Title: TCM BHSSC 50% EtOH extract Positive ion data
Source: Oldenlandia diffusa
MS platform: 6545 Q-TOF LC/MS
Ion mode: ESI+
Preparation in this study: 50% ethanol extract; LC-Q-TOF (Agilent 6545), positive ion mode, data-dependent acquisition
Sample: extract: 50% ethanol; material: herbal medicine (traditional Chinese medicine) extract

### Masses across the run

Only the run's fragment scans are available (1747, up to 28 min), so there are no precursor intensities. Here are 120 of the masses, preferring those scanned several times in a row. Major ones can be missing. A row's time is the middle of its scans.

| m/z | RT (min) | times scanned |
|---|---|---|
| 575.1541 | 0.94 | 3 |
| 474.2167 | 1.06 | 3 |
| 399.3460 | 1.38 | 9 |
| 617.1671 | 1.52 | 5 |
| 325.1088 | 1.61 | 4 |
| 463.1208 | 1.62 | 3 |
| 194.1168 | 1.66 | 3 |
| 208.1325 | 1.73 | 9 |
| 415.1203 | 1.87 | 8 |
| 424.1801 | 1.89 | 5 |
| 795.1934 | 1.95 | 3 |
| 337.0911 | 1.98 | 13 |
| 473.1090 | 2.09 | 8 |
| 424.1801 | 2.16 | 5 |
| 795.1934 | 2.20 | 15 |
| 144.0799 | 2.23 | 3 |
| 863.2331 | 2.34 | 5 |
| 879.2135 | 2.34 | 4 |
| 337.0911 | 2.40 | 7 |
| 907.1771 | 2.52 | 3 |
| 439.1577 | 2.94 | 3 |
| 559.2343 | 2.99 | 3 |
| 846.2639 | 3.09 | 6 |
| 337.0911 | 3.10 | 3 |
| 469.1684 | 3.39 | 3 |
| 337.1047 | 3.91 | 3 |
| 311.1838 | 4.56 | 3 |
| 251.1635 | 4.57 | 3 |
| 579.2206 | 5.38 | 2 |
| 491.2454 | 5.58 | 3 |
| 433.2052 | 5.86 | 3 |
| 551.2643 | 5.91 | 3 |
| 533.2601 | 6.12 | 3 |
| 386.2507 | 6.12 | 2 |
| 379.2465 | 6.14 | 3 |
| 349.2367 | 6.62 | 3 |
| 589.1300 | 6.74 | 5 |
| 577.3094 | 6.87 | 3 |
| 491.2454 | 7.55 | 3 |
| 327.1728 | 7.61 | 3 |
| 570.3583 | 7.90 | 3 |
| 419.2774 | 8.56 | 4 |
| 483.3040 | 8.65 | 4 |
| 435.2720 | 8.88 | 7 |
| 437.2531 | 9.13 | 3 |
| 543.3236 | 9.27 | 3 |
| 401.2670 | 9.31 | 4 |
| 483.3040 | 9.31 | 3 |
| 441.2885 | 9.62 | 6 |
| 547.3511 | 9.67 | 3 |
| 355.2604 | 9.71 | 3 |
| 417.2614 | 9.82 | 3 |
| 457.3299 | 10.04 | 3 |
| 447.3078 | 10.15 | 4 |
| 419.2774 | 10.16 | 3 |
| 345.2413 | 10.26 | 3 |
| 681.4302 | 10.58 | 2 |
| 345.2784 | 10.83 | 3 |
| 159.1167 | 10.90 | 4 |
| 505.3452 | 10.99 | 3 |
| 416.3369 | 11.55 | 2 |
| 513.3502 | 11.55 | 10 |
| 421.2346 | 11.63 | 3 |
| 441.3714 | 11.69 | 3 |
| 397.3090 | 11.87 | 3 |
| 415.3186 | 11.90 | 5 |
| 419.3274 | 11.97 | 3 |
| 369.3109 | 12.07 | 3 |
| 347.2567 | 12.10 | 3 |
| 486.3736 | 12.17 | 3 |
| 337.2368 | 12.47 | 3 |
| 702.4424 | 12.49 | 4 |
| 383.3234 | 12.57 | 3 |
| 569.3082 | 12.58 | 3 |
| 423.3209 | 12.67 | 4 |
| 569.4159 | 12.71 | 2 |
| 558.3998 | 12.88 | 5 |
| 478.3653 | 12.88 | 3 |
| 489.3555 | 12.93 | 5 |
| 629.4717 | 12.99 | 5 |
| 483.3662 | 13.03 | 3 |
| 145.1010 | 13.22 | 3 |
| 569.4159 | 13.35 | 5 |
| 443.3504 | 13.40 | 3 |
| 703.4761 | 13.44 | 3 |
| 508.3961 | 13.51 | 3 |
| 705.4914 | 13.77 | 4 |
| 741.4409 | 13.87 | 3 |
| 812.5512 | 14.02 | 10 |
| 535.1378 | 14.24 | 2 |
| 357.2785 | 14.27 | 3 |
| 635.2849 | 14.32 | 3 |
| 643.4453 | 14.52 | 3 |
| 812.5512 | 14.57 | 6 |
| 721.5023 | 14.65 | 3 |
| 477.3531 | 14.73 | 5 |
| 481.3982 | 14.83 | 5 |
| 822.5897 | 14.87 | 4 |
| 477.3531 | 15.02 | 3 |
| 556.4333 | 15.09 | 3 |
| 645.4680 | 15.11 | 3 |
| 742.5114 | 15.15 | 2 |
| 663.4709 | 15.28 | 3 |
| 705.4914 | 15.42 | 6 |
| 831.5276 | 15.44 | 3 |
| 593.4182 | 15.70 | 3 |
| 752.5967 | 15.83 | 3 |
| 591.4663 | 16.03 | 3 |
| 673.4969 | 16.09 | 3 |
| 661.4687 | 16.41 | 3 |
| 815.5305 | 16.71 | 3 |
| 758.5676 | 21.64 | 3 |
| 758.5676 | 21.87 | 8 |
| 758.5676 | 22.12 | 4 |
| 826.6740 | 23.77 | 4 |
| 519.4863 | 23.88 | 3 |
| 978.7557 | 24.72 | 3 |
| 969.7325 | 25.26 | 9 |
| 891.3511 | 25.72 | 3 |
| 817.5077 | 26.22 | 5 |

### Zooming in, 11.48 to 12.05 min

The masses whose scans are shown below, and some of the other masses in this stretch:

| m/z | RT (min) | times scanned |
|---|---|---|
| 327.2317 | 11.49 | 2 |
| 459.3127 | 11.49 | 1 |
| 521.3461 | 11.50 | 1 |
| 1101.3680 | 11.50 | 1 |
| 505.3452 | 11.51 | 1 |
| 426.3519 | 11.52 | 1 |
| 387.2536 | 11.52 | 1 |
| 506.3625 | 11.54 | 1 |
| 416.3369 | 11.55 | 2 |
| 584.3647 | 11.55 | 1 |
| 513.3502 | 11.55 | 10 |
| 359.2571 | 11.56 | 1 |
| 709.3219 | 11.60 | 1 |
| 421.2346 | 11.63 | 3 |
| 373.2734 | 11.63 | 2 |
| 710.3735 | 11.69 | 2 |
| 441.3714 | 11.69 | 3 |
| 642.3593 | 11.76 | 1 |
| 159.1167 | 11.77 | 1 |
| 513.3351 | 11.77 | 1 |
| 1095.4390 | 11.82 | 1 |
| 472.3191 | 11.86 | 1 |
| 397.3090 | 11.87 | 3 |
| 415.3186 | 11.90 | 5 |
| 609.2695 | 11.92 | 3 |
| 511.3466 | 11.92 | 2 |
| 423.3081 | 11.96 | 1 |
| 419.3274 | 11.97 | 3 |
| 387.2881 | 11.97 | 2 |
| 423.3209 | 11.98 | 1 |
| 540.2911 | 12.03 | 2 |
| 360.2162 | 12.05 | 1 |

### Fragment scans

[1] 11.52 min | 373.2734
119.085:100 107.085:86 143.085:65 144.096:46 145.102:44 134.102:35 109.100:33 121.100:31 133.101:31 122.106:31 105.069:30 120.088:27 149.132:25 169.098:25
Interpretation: Ion formula probably C24H37O3+. (p = 0.71).
Peaks:
- 105.069: C8H9+
- 107.085: C8H11+
- 109.100: C8H13+
- 119.085: C9H11+
- 143.085: C11H11+
- 145.102: C11H13+
- 149.132: C11H17+

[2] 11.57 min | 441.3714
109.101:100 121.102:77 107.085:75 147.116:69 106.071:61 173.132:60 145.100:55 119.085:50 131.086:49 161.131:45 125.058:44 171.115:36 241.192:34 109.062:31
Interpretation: Ion formula probably C30H49O2+. (p = 0.90).
Peaks:
- 107.085: C8H11+
- 109.101: C8H13+
- 119.085: C9H11+
- 131.086: C10H11+
- 145.100: C11H13+
- 147.116: C11H15+
- 161.131: C12H17+
- 171.115: C13H15+
- 173.132: C13H17+

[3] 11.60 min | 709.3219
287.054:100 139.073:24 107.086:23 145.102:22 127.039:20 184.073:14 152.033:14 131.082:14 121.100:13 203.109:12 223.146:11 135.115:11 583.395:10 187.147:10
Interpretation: By mass alone: 145.102 C11H13+, 107.086 C8H11+.

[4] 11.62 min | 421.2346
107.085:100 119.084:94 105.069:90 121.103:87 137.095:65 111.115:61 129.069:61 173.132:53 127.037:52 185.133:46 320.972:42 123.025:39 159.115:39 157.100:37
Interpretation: Ion formula probably C22H38KO5+. Another ion of the same compound would help confirm this. (p = 0.53).
Peaks:
- 105.069: C8H9+
- 107.085: C8H11+
- 119.084: C9H11+
- 127.037: C6H7O3+
- 129.069: C10H9+
- 137.095: C9H13O+
- 157.100: C12H13+
- 173.132: C13H17+
- 185.133: C14H17+

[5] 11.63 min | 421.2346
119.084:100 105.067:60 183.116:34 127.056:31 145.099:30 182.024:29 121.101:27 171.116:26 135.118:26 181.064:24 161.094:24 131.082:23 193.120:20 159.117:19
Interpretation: Ion formula probably C22H38KO5+. Another ion of the same compound would help confirm this. (p = 0.56).
Peaks:
- 119.084: C9H11+
- 145.099: C11H13+
- 159.117: C12H15+
- 161.094: C11H13O+
- 171.116: C13H15+
- 183.116: C14H15+
- 193.120: C12H17O2+

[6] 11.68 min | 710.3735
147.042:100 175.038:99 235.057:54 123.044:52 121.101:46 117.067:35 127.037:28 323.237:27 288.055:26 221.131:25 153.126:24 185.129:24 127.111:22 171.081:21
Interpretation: Unknown.

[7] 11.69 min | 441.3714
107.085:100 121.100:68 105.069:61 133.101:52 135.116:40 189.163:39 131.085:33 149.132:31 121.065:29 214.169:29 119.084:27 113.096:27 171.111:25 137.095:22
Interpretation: Ion formula C30H49O2+; adduct and structure open. (p = 1.00).
Peaks:
- 105.069: C8H9+
- 107.085: C8H11+
- 113.096: C7H13O+
- 119.084: C9H11+
- 121.065: C8H9O+
- 131.085: C10H11+
- 135.116: C10H15+
- 137.095: C9H13O+
- 149.132: C11H17+
- 189.163: C14H21+

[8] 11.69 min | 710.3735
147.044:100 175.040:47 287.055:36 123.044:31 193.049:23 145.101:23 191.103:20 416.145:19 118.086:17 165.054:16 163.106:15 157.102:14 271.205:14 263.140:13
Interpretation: By mass alone: 163.106 C6H15N2O3+, 157.102 C12H13+, 145.101 C11H13+, 118.086 C5H12NO2+.

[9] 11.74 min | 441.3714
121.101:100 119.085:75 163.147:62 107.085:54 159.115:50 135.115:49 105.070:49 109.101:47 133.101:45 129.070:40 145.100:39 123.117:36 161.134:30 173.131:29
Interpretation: Ion formula C30H49O2+; adduct and structure open. (p = 1.00).
Peaks:
- 105.070: C8H9+
- 107.085: C8H11+
- 109.101: C8H13+
- 119.085: C9H11+
- 123.117: C9H15+
- 129.070: C10H9+
- 135.115: C10H15+
- 145.100: C11H13+
- 159.115: C12H15+
- 163.147: C12H19+
- 173.131: C13H17+

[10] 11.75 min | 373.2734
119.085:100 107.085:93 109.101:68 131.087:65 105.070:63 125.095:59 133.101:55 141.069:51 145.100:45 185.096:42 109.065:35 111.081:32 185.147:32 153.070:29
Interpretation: C24H37O3+; most likely C24H36O3 as [M+H]+. No structure assigned. (p = 0.83).
Peaks:
- 105.070: C8H9+
- 107.085: C8H11+
- 109.065: C7H9O+
- 109.101: C8H13+
- 111.081: C7H11O+
- 119.085: C9H11+
- 125.095: C8H13O+
- 141.069: C11H9+
- 145.100: C11H13+
- 153.070: C12H9+
- 185.096: C13H13O+

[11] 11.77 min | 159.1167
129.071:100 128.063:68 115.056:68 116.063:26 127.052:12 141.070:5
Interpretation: Ion formula C12H15+; adduct and structure open.

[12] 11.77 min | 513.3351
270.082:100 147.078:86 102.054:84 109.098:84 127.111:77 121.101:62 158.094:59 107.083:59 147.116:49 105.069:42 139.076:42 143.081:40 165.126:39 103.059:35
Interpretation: By mass alone: 105.069 C8H9+, 102.054 C4H8NO2+.

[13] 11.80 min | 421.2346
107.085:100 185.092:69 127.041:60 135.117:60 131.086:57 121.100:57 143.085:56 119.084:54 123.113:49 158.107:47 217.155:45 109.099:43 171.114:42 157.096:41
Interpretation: Ion formula probably C22H38KO5+. Another ion of the same compound would help confirm this. (p = 0.72).
Peaks:
- 107.085: C8H11+
- 119.084: C9H11+
- 131.086: C10H11+
- 135.117: C10H15+
- 143.085: C11H11+
- 185.092: C8H18KO2+

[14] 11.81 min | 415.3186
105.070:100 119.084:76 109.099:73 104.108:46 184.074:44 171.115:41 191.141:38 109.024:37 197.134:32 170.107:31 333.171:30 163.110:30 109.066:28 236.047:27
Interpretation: By mass alone: 105.070 C8H9+, 104.108 C5H14NO+. Often a marker: 104.108 (choline); isomers are possible.

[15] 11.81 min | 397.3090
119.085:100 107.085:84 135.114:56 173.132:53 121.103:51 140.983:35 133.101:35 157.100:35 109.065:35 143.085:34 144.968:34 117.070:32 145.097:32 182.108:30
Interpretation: Ion formula probably C27H41O2+. (p = 0.57).
Peaks:
- 107.085: C8H11+
- 109.065: C7H9O+
- 117.070: C9H9+
- 119.085: C9H11+
- 143.085: C11H11+
- 157.100: C12H13+
- 173.132: C13H17+

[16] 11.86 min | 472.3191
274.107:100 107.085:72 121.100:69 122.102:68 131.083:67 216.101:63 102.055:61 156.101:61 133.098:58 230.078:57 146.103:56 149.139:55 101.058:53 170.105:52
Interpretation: By mass alone: 149.139 C5H17N4O+, 102.055 C4H8NO2+.

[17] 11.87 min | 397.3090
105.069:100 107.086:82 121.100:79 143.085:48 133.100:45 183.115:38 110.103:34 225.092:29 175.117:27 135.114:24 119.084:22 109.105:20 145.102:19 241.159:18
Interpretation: Ion formula probably C27H41O2+. (p = 0.66).
Peaks:
- 105.069: C8H9+
- 107.086: C8H11+
- 119.084: C9H11+
- 143.085: C11H11+
- 145.102: C11H13+
- 183.115: C14H15+
- 241.159: C17H21O+

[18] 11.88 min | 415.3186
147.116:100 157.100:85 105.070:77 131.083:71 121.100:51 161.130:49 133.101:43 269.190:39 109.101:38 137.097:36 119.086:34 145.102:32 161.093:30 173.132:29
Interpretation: C27H43O3+; most likely C27H42O3 as [M+H]+. No structure assigned. (p = 0.84).
Peaks:
- 105.070: C8H9+
- 109.101: C8H13+
- 119.086: C9H11+
- 145.102: C11H13+
- 147.116: C11H15+
- 157.100: C12H13+
- 173.132: C13H17+
- 269.190: C19H25O+
Possible structures for C27H42O3 [M+H]+ (probability):
- diosgenin, CC1CCC2(OC1)OC1CC3C4CC=C5CC(O)CCC5(C)C4CCC3(C)C1C2C (14%)
- CC(C)CCC1(O)OC2CC3C4CCC5CC(=O)C=CC5(C)C4CCC3(C)C2C1C (7%)
- Pseudodiosgenin, CC1=C(CCC(C)CO)OC2CC3C4CC=C5CC(O)CCC5(C)C4CCC3(C)C12 (4%)
- 1,3-dihydroxy-9,10-seco-5,7,10(19)-cholestatrien-22-one, C=C1C(=CC=C2CCCC3(C)C2CCC3C(C)C(=O)CCC(C)C)CC(O)CC1O (4%)
- none of these (71%)

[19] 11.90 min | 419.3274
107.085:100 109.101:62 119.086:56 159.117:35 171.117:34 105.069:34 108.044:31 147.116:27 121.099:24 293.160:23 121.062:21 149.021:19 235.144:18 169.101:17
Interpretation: Ion formula probably C30H43O+. Another ion of the same compound would help confirm this. (p = 0.53).
Peaks:
- 105.069: C8H9+
- 107.085: C8H11+
- 109.101: C8H13+
- 119.086: C9H11+
- 147.116: C11H15+
- 159.117: C12H15+
- 169.101: C13H13+
- 171.117: C13H15+

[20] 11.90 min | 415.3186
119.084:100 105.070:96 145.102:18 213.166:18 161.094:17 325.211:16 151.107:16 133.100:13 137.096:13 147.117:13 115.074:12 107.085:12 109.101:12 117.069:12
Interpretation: Ion formula probably C27H43O3+. A better scan would help confirm this. (p = 0.83).
Peaks:
- 105.070: C8H9+
- 107.085: C8H11+
- 109.101: C8H13+
- 115.074: C6H11O2+
- 117.069: C9H9+
- 119.084: C9H11+
- 137.096: C9H13O+
- 145.102: C11H13+
- 147.117: C11H15+
- 161.094: C11H13O+
Possible structures for C27H42O3 [M+H]+ (probability):
- Metenolone enanthate, CCCCCCC(=O)OC1CCC2C3CCC4CC(=O)C=C(C)C4(C)C3CCC12C (15%)
- none of these (85%)

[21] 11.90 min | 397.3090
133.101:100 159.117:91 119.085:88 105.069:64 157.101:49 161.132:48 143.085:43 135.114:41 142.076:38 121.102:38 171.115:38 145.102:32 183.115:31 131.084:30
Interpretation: Ion formula probably C27H41O2+. (p = 0.81).
Peaks:
- 105.069: C8H9+
- 119.085: C9H11+
- 131.084: C10H11+
- 143.085: C11H11+
- 157.101: C12H13+
- 159.117: C12H15+
- 161.132: C12H17+
- 171.115: C13H15+
- 183.115: C14H15+

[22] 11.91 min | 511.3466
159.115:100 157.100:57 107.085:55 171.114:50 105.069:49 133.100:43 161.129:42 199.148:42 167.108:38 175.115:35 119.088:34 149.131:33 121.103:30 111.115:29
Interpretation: By mass alone: 111.115 C8H15+, 105.069 C8H9+.

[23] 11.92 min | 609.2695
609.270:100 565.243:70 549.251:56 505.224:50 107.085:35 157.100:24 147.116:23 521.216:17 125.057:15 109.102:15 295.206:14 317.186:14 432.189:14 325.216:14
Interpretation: By mass alone: 109.102 C8H13+.

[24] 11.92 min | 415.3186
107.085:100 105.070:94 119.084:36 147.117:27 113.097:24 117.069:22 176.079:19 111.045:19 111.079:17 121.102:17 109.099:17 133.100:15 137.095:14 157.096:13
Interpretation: Ion formula probably C27H43O3+. (p = 0.85).
Peaks:
- 105.070: C8H9+
- 107.085: C8H11+
- 109.099: C8H13+
- 111.079: C7H11O+
- 113.097: C7H13O+
- 117.069: C9H9+
- 119.084: C9H11+
- 137.095: C9H13O+
- 147.117: C11H15+
Possible structures for C27H42O3 [M+H]+ (probability):
- Metenolone enanthate, CCCCCCC(=O)OC1CCC2C3CCC4CC(=O)C=C(C)C4(C)C3CCC12C (21%)
- none of these (79%)

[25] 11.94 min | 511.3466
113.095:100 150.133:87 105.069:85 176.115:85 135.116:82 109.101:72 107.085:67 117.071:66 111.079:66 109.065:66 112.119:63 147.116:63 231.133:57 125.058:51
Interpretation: By mass alone: 109.101 C8H13+, 105.069 C8H9+.

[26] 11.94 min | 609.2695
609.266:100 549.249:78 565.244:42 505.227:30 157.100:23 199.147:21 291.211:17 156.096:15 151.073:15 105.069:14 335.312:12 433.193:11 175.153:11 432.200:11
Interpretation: Precursor loses C2H4O2 to 549.249. By mass alone: 105.069 C8H9+.

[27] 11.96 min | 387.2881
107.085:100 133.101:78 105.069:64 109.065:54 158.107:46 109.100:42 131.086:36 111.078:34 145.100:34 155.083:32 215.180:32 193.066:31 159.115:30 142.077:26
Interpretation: Ion formula probably C25H39O3+. (p = 0.72).
Peaks:
- 105.069: C8H9+
- 107.085: C8H11+
- 109.065: C7H9O+
- 109.100: C8H13+
- 131.086: C10H11+
- 145.100: C11H13+
- 159.115: C12H15+
- 215.180: C16H23+

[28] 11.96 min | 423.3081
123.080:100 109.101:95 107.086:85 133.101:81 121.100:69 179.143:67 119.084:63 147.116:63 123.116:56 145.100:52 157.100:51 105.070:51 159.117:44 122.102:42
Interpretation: Ion formula probably C25H43O5+. Another ion of the same compound would help confirm this. (p = 0.60).
Peaks:
- 105.070: C8H9+
- 107.086: C8H11+
- 109.101: C8H13+
- 119.084: C9H11+
- 123.080: C8H11O+
- 123.116: C9H15+
- 145.100: C11H13+
- 147.116: C11H15+
- 157.100: C12H13+
- 159.117: C12H15+
- 179.143: C12H19O+

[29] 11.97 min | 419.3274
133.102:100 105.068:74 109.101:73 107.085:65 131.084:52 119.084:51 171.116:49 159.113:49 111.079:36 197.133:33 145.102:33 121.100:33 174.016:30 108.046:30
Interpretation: Ion formula probably C30H43O+. Another ion of the same compound would help confirm this. (p = 0.52).
Peaks:
- 105.068: C8H9+
- 107.085: C8H11+
- 109.101: C8H13+
- 111.079: C7H11O+
- 119.084: C9H11+
- 131.084: C10H11+
- 145.102: C11H13+
- 171.116: C13H15+
- 197.133: C15H17+

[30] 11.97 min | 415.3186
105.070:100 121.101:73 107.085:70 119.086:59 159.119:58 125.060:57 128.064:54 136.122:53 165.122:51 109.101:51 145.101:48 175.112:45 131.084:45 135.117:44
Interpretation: Ion formula probably C27H43O3+. (p = 0.81).
Peaks:
- 105.070: C8H9+
- 107.085: C8H11+
- 109.101: C8H13+
- 119.086: C9H11+
- 125.060: C7H9O2+
- 131.084: C10H11+
- 135.117: C10H15+
- 145.101: C11H13+
- 175.112: C12H15O+

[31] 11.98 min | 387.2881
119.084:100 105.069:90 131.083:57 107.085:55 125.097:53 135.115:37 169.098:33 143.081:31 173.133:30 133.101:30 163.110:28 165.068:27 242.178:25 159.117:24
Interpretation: Ion formula probably C25H39O3+. (p = 0.59).
Peaks:
- 105.069: C8H9+
- 107.085: C8H11+
- 119.084: C9H11+
- 125.097: C8H13O+
- 159.117: C12H15+
- 163.110: C11H15O+
- 173.133: C13H17+

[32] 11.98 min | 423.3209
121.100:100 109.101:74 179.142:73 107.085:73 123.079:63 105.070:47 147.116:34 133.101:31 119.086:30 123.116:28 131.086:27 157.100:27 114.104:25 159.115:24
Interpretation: Formula candidates: C24H43N2O4+ 0.62. The first would be C24H42N2O4 as [M+H]+. Assuming C24H43N2O4+: assigned product ions: 179.142 C12H19O+, 159.115 C12H15+, 157.100 C12H13+, 147.116 C11H15+, 131.086 C10H11+, 123.116 C9H15+, 123.079 C8H11O+, 119.086 C9H11+, 109.101 C8H13+, 107.085 C8H11+, 105.070 C8H9+.

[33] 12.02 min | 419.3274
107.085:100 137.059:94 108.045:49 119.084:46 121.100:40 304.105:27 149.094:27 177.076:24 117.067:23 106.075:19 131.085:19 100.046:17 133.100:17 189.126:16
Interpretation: Formula candidates: C25H43N2O3+ 0.41.

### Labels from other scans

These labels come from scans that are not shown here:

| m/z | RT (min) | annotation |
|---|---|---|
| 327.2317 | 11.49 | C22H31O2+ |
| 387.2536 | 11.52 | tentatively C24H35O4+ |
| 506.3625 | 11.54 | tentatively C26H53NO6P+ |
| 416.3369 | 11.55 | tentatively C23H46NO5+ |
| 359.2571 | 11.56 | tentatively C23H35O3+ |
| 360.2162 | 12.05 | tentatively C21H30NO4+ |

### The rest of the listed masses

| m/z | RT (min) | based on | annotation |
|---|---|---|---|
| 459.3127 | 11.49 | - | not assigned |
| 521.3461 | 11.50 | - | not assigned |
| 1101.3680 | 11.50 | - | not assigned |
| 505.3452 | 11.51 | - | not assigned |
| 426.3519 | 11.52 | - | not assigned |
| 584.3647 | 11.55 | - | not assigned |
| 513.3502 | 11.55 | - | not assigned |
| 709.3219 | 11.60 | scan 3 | not assigned |
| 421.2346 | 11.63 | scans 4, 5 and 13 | tentatively C22H38KO5+ |
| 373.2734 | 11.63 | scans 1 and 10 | probably C24H36O3 [M+H]+ |
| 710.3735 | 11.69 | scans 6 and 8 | not assigned |
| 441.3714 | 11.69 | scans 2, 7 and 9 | tentatively C30H49O2+ |
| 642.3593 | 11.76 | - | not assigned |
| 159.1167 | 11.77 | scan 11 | probably C12H15+ |
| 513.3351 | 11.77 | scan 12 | not assigned |
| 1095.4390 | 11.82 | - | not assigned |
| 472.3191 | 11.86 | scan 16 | not assigned |
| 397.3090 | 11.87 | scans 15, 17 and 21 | tentatively C27H41O2+ |
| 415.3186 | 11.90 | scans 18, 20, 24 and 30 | probably C27H42O3 [M+H]+ |
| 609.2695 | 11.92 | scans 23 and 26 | not assigned |
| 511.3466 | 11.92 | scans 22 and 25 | not assigned |
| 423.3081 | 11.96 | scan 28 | tentatively C25H43O5+ |
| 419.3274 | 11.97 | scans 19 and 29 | tentatively C30H43O+ |
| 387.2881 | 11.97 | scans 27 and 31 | tentatively C25H39O3+ |
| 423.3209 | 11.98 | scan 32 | not assigned |
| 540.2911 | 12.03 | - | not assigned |